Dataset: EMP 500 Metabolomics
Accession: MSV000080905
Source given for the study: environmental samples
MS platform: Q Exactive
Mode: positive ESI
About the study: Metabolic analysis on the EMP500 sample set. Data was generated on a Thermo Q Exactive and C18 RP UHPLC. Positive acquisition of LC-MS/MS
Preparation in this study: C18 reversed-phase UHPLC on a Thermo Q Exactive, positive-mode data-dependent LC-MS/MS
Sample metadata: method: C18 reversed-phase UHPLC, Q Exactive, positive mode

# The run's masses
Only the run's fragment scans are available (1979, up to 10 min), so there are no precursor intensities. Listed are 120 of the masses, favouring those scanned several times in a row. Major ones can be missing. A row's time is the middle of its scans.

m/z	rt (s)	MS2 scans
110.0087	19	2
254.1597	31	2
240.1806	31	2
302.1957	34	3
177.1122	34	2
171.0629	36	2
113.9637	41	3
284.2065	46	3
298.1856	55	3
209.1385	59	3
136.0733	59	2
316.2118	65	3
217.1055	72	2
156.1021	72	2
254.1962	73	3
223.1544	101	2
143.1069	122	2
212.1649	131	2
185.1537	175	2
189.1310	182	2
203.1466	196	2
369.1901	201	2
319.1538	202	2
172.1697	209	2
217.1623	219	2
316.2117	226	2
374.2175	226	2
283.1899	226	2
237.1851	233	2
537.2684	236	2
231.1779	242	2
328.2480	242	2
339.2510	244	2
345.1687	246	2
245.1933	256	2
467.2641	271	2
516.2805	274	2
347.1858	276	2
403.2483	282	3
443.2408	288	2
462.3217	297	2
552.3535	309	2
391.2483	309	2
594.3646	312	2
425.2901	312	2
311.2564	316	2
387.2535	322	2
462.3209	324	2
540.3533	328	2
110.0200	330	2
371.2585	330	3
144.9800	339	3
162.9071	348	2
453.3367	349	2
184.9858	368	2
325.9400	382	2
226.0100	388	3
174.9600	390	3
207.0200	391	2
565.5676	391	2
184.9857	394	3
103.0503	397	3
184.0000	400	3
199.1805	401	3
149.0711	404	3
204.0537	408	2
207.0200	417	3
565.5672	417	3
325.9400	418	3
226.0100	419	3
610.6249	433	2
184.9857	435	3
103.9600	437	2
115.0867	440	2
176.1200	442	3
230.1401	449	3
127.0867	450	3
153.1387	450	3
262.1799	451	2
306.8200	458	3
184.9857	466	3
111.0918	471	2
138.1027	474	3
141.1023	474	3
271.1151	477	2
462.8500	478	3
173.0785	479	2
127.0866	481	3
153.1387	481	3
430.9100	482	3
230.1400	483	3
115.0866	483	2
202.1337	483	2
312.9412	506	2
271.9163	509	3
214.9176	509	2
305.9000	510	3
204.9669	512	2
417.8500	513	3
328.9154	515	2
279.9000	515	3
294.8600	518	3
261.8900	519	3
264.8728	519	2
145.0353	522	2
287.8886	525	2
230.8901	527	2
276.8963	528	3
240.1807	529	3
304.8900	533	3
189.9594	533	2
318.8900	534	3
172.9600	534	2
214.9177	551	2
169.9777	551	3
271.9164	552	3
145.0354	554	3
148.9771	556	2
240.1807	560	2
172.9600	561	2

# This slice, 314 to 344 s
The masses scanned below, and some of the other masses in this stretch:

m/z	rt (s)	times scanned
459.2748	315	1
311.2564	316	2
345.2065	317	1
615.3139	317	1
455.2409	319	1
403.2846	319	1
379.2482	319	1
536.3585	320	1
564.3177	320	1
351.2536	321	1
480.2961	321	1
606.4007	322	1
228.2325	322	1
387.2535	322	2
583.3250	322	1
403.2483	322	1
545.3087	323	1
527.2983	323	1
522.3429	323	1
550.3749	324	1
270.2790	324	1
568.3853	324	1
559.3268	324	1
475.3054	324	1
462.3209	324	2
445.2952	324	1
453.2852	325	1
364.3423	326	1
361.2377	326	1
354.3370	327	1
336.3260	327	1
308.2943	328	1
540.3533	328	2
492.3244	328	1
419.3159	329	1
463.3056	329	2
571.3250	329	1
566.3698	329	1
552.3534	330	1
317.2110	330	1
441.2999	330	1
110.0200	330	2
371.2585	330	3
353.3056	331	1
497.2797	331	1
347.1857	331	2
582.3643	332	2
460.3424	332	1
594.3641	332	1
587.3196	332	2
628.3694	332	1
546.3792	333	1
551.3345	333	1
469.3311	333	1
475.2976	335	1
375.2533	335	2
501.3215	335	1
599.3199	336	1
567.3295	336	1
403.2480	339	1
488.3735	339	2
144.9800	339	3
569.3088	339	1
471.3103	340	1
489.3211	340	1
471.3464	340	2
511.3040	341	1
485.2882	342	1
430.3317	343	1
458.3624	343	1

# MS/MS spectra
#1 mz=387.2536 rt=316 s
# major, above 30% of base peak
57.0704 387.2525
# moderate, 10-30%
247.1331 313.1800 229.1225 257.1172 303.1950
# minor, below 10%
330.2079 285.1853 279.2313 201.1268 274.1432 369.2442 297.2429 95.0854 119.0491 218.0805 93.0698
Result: Peaks explained: 247.1331 C15H19O3+, 57.0704 C4H9+. Ion formula C24H35O4+; adduct and structure open. Estimated probability 1.00.

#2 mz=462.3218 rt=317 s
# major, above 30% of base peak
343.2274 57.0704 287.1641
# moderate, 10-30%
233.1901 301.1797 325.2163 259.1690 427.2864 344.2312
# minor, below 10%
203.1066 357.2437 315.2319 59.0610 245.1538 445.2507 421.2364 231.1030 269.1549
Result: Fragment formulas: 343.2274 C22H31O3+, 287.1641 C18H23O3+, 233.1901 C16H25O+, 57.0704 C4H9+. C27H44NO5+; most likely C27H40O5 as [M+NH4]+. No structure assigned. Estimated probability 0.94.

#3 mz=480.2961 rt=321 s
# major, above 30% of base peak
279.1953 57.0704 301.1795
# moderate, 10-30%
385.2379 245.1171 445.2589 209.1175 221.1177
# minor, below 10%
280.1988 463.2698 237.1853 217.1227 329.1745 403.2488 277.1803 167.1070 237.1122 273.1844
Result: C26H42NO7+; most likely C26H38O7 as [M+NH4]+. No structure assigned. Estimated probability 0.99.

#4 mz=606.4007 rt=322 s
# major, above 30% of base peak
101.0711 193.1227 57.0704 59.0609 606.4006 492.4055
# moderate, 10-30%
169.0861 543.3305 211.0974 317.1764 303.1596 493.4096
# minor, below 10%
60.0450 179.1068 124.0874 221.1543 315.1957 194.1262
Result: Assigned ions: 492.4055 C30H54NO4+, 193.1227 C12H17O2+, 57.0704 C4H9+. Best ion formula, uncertain: C34H56NO8+. Estimated probability 0.64.

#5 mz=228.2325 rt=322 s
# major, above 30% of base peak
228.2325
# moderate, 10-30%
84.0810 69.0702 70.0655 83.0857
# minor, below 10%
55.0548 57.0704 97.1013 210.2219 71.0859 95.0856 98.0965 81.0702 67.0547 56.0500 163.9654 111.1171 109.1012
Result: Fragment formulas: 84.0810 C5H10N+, 83.0857 C6H11+, 70.0655 C4H8N+, 69.0702 C5H9+, 57.0704 C4H9+, 55.0548 C4H7+. Ion formula C14H30NO+; adduct and structure open. Estimated probability 1.00.

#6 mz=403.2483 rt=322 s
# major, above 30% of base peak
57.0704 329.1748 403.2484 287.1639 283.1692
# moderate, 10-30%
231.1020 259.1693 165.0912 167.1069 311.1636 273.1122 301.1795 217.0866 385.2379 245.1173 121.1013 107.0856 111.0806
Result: Assigned product ions: 329.1748 C20H25O4+, 57.0704 C4H9+. Ion formula C24H35O5+; adduct and structure open. Estimated probability 1.00.

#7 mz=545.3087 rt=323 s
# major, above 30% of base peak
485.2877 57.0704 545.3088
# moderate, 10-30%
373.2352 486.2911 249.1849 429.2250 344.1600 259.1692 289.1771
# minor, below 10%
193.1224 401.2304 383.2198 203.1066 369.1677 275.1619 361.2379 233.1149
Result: Mass differences fit C2H4O2 to 485.2877. Best ion formula, uncertain: C29H46NaO8+. Estimated probability 0.59.

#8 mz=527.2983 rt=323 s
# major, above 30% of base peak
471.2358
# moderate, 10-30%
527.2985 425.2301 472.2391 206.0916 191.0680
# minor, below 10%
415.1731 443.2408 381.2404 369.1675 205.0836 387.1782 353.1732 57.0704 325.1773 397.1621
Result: Fragments: 471.2358 C25H36NaO7+, 415.1731 C21H28NaO7+, 369.1675 C20H26NaO5+, 191.0680 C9H12NaO3+. C29H44NaO7+; most likely C29H44O7 as [M+Na]+. No structure assigned. Estimated probability 0.91.

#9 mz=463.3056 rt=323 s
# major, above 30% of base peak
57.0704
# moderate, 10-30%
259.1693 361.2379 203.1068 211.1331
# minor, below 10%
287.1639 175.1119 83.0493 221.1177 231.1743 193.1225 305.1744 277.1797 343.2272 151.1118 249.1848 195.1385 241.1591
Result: Ion formula C27H43O6+; adduct and structure open. This ion alone may not settle the call. Estimated probability 0.95.

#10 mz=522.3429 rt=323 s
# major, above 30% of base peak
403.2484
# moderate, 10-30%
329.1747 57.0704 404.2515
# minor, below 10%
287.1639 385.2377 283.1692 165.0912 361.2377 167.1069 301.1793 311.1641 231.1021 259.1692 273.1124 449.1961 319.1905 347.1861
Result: Elutes with scan 8, and the two masses fit one molecule, C29H44O7, as [M+Na]+ there and [M+NH4]+ here. So this ion is probably C29H48NO7+.

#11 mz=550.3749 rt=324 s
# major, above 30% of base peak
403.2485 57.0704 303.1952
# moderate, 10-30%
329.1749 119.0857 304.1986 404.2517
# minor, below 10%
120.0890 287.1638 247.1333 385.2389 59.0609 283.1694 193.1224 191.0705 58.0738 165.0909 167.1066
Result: C31H52NO7+; most likely C31H48O7 as [M+NH4]+. No structure assigned. This scan alone may not settle the call. Estimated probability 0.83.

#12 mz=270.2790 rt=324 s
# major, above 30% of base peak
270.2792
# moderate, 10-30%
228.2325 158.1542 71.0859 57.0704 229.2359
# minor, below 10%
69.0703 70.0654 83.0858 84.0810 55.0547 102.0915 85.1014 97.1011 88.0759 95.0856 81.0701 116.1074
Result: C17H36NO+; most likely C17H35NO as [M+H]+. No structure assigned. Estimated probability 0.98.

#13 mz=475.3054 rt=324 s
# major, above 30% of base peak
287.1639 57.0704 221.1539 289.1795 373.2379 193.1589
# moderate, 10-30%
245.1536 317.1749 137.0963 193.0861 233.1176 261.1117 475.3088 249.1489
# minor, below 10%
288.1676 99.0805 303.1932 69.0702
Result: Best ion formula, uncertain: C28H43O6+. Estimated probability 0.57.

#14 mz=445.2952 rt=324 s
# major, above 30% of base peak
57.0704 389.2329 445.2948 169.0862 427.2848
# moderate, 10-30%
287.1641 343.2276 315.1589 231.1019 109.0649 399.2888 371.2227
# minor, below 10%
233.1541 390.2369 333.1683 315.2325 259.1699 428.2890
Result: Elutes with scan 2, and together they fit one molecule, C27H40O5, as [M+NH4]+ there and [M+H]+ here. So this ion is probably C27H41O5+.

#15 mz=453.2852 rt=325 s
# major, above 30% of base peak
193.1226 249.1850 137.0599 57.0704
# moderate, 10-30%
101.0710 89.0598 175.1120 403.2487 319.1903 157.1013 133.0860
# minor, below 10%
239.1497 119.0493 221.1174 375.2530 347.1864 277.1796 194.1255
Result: Fragments with one fitting formula: 157.1013 C12H13+, 101.0710 C4H9N2O+, 89.0598 C4H9O2+, 57.0704 C4H9+.

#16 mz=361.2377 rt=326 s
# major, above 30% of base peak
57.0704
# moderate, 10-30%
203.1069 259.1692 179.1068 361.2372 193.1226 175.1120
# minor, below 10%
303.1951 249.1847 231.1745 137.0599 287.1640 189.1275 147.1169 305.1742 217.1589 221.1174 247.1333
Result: Ion formula C22H33O4+; adduct and structure open. Estimated probability 1.00.

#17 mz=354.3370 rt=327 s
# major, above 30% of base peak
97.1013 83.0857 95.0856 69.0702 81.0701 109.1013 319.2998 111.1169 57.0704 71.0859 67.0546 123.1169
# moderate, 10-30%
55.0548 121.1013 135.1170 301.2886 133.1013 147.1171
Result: Assigned product ions: 97.1013 C7H13+, 95.0856 C7H11+, 83.0857 C6H11+. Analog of FA 22:1 amide; mass difference +15.9949, +O. So [M+H]+ of C22H43NO2. Reads as an extra oxygen (hydroxylated or oxidized form). The scaffold is a hypothesis.

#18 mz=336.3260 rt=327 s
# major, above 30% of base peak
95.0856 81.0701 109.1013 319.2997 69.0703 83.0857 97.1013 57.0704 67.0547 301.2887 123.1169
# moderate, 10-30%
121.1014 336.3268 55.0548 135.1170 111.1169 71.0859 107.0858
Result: Comes out with scan 17, and the two masses fit one molecule, C22H43NO2, as [M+H]+ there and [M+H-H2O]+ here. That would make the ion C22H42NO+.

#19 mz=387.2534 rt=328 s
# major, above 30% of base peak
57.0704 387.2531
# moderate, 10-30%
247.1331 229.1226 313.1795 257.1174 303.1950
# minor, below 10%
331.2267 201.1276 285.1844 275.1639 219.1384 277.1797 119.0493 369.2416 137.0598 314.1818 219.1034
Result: Fragments: 247.1331 C15H19O3+, 229.1226 C15H17O2+, 57.0704 C4H9+. Ion formula C24H35O4+; adduct and structure open. Estimated probability 1.00.

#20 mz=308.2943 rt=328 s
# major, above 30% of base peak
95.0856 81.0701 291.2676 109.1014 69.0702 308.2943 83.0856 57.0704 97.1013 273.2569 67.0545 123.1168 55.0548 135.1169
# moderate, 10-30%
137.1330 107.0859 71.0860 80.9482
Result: Ion formula C20H38NO+; adduct and structure open. Estimated probability 0.99.

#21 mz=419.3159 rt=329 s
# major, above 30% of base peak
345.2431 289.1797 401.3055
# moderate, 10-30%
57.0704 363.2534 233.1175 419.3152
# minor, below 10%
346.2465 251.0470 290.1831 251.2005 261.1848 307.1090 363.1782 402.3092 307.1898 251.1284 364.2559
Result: Assigned product ions: 345.2431 C22H33O3+, 289.1797 C18H25O3+. Ion formula C26H43O4+; adduct and structure open. Estimated probability 0.99.

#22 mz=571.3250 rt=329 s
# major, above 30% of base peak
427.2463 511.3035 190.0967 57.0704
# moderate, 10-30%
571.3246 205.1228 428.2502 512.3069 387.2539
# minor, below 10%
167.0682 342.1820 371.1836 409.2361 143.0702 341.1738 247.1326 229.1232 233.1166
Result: C31H48NaO8+; most likely C31H48O8 as [M+Na]+. No structure assigned. Estimated probability 0.97.

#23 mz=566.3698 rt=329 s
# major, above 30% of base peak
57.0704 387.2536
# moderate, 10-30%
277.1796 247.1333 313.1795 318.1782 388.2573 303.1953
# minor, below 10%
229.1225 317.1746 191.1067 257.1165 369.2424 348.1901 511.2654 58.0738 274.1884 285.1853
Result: Elutes with scan 22, and together they fit one molecule, C31H48O8, as [M+Na]+ there and [M+NH4]+ here. So this ion is probably C31H52NO8+.

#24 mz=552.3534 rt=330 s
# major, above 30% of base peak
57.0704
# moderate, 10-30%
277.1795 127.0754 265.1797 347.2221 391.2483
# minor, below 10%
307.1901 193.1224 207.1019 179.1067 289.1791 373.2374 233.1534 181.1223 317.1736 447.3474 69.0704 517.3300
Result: Fragments with one fitting formula: 57.0704 C4H9+. Formula candidates: C30H50NO8+ 0.46.

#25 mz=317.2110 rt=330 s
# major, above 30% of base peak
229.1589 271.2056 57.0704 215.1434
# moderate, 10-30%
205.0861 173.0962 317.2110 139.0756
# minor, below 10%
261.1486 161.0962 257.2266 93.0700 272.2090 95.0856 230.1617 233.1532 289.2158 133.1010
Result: Ion formula C20H29O3+; adduct and structure open. Estimated probability 1.00.

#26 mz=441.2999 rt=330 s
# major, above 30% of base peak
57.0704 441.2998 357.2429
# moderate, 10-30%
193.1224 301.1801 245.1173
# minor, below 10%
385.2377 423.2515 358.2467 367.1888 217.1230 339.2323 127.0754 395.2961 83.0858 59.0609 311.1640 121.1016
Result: Ion formula C26H42NaO4+; adduct and structure open. This ion alone may not settle the call. Estimated probability 0.92.

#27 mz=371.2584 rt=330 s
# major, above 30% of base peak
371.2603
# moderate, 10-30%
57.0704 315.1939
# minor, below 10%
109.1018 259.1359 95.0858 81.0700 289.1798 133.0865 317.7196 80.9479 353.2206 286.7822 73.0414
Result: Peaks explained: 315.1939 C20H27O3+, 109.1018 C8H13+, 95.0858 C7H11+, 57.0704 C4H9+. Best ion formula, uncertain: C24H35O3+. Estimated probability 0.74.

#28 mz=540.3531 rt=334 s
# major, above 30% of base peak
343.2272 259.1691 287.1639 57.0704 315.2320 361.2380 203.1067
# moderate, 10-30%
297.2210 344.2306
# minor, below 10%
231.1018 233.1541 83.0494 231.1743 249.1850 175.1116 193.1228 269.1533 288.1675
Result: Best ion formula, uncertain: C29H50NO8+. Estimated probability 0.56.

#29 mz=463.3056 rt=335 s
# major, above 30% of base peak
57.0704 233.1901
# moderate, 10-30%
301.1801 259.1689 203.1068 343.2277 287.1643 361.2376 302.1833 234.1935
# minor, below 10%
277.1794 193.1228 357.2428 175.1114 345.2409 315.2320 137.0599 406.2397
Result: Formula candidates: C27H43O6+ 0.58. If C27H43O6+: fragment formulas: 301.1801 C19H25O3+, 259.1689 C17H23O2+, 233.1901 C16H25O+, 57.0704 C4H9+.

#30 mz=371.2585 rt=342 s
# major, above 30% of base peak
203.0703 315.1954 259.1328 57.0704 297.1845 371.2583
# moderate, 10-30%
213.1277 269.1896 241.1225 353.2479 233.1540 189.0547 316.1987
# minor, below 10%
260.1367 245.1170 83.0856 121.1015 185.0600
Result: Ion formula C24H35O3+; adduct and structure open. Estimated probability 0.99.

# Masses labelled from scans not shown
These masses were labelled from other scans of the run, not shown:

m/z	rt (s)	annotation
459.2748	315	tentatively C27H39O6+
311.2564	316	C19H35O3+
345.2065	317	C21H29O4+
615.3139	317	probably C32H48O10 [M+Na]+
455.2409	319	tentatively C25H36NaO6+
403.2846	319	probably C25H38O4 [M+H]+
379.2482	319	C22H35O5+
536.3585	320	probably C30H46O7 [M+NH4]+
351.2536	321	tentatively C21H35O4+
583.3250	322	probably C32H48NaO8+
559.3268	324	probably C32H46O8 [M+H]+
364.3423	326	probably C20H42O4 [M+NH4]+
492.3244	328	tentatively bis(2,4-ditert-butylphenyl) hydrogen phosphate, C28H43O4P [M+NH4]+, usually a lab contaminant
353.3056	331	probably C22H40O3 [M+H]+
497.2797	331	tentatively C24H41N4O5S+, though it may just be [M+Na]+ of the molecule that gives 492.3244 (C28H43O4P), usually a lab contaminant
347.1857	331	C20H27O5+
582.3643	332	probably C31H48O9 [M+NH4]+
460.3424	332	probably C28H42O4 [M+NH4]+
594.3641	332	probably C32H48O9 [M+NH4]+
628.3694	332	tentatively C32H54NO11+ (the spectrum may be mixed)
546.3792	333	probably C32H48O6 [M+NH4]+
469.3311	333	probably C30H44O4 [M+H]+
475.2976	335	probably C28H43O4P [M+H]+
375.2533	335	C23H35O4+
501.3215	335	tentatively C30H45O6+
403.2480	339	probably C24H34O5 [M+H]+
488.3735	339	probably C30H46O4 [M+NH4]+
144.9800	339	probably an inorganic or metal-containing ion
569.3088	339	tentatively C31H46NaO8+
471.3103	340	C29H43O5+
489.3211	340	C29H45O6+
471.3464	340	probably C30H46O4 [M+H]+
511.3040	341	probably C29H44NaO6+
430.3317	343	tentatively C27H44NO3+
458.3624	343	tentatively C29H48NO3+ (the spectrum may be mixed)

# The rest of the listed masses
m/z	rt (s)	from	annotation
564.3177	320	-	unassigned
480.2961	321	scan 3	probably C26H38O7 [M+NH4]+
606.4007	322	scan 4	tentatively C34H56NO8+
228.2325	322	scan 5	C14H30NO+
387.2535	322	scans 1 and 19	C24H35O4+
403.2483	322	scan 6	C24H35O5+
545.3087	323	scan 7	tentatively C29H46NaO8+
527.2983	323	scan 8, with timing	probably [M+Na]+ of the molecule that gives 522.3429 (C29H44O7)
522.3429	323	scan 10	probably C29H44O7 [M+NH4]+
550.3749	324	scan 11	probably C31H48O7 [M+NH4]+
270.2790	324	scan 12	probably C17H35NO [M+H]+
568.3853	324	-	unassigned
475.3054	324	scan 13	tentatively C28H43O6+
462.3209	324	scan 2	probably C27H40O5 [M+NH4]+
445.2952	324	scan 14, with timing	probably [M+H]+ of the molecule that gives 462.3209 (C27H40O5)
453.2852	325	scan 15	unassigned
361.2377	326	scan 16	C22H33O4+
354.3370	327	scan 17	probably C22H43NO2 [M+H]+
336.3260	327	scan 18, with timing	probably [M+H-H2O]+ of the molecule that gives 354.3370 (C22H43NO2)
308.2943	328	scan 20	C20H38NO+
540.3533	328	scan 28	tentatively C29H50NO8+
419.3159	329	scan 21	C26H43O4+
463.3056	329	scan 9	probably C27H43O6+
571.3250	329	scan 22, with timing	probably [M+Na]+ of the molecule that gives 566.3698 (C31H48O8)
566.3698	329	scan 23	probably C31H48O8 [M+NH4]+
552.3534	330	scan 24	unassigned
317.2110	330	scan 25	C20H29O3+
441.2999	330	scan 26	probably C26H42NaO4+
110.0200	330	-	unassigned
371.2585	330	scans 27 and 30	tentatively C24H35O3+
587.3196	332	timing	probably [M+Na]+ of the molecule that gives 582.3643 (C31H48O9)
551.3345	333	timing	probably [M+Na]+ of the molecule that gives 546.3792 (C32H48O6)
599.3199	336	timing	probably [M+Na]+ of the molecule that gives 594.3641 (C32H48O9)
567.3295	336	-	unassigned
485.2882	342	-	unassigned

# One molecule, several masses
- At 323 s, 2 masses probably come from one molecule, C29H44O7: 522.3429 [M+NH4]+ and 527.2983 [M+Na]+.
- At 324 s, 2 masses probably come from one molecule, C27H40O5: 462.3209 [M+NH4]+ and 445.2952 [M+H]+.
- At 327 s, 2 masses probably come from one molecule, C22H43NO2: 354.3370 [M+H]+ and 336.3260 [M+H-H2O]+.
- At 329 s, 2 masses probably come from one molecule, C31H48O8: 566.3698 [M+NH4]+ and 571.3250 [M+Na]+.
- At 332 s, 2 masses probably come from one molecule, C31H48O9: 582.3643 [M+NH4]+ and 587.3196 [M+Na]+.
- At 332 s, 2 masses probably come from one molecule, C32H48O9: 594.3641 [M+NH4]+ and 599.3199 [M+Na]+.
- At 333 s, 2 masses probably come from one molecule, C32H48O6: 546.3792 [M+NH4]+ and 551.3345 [M+Na]+.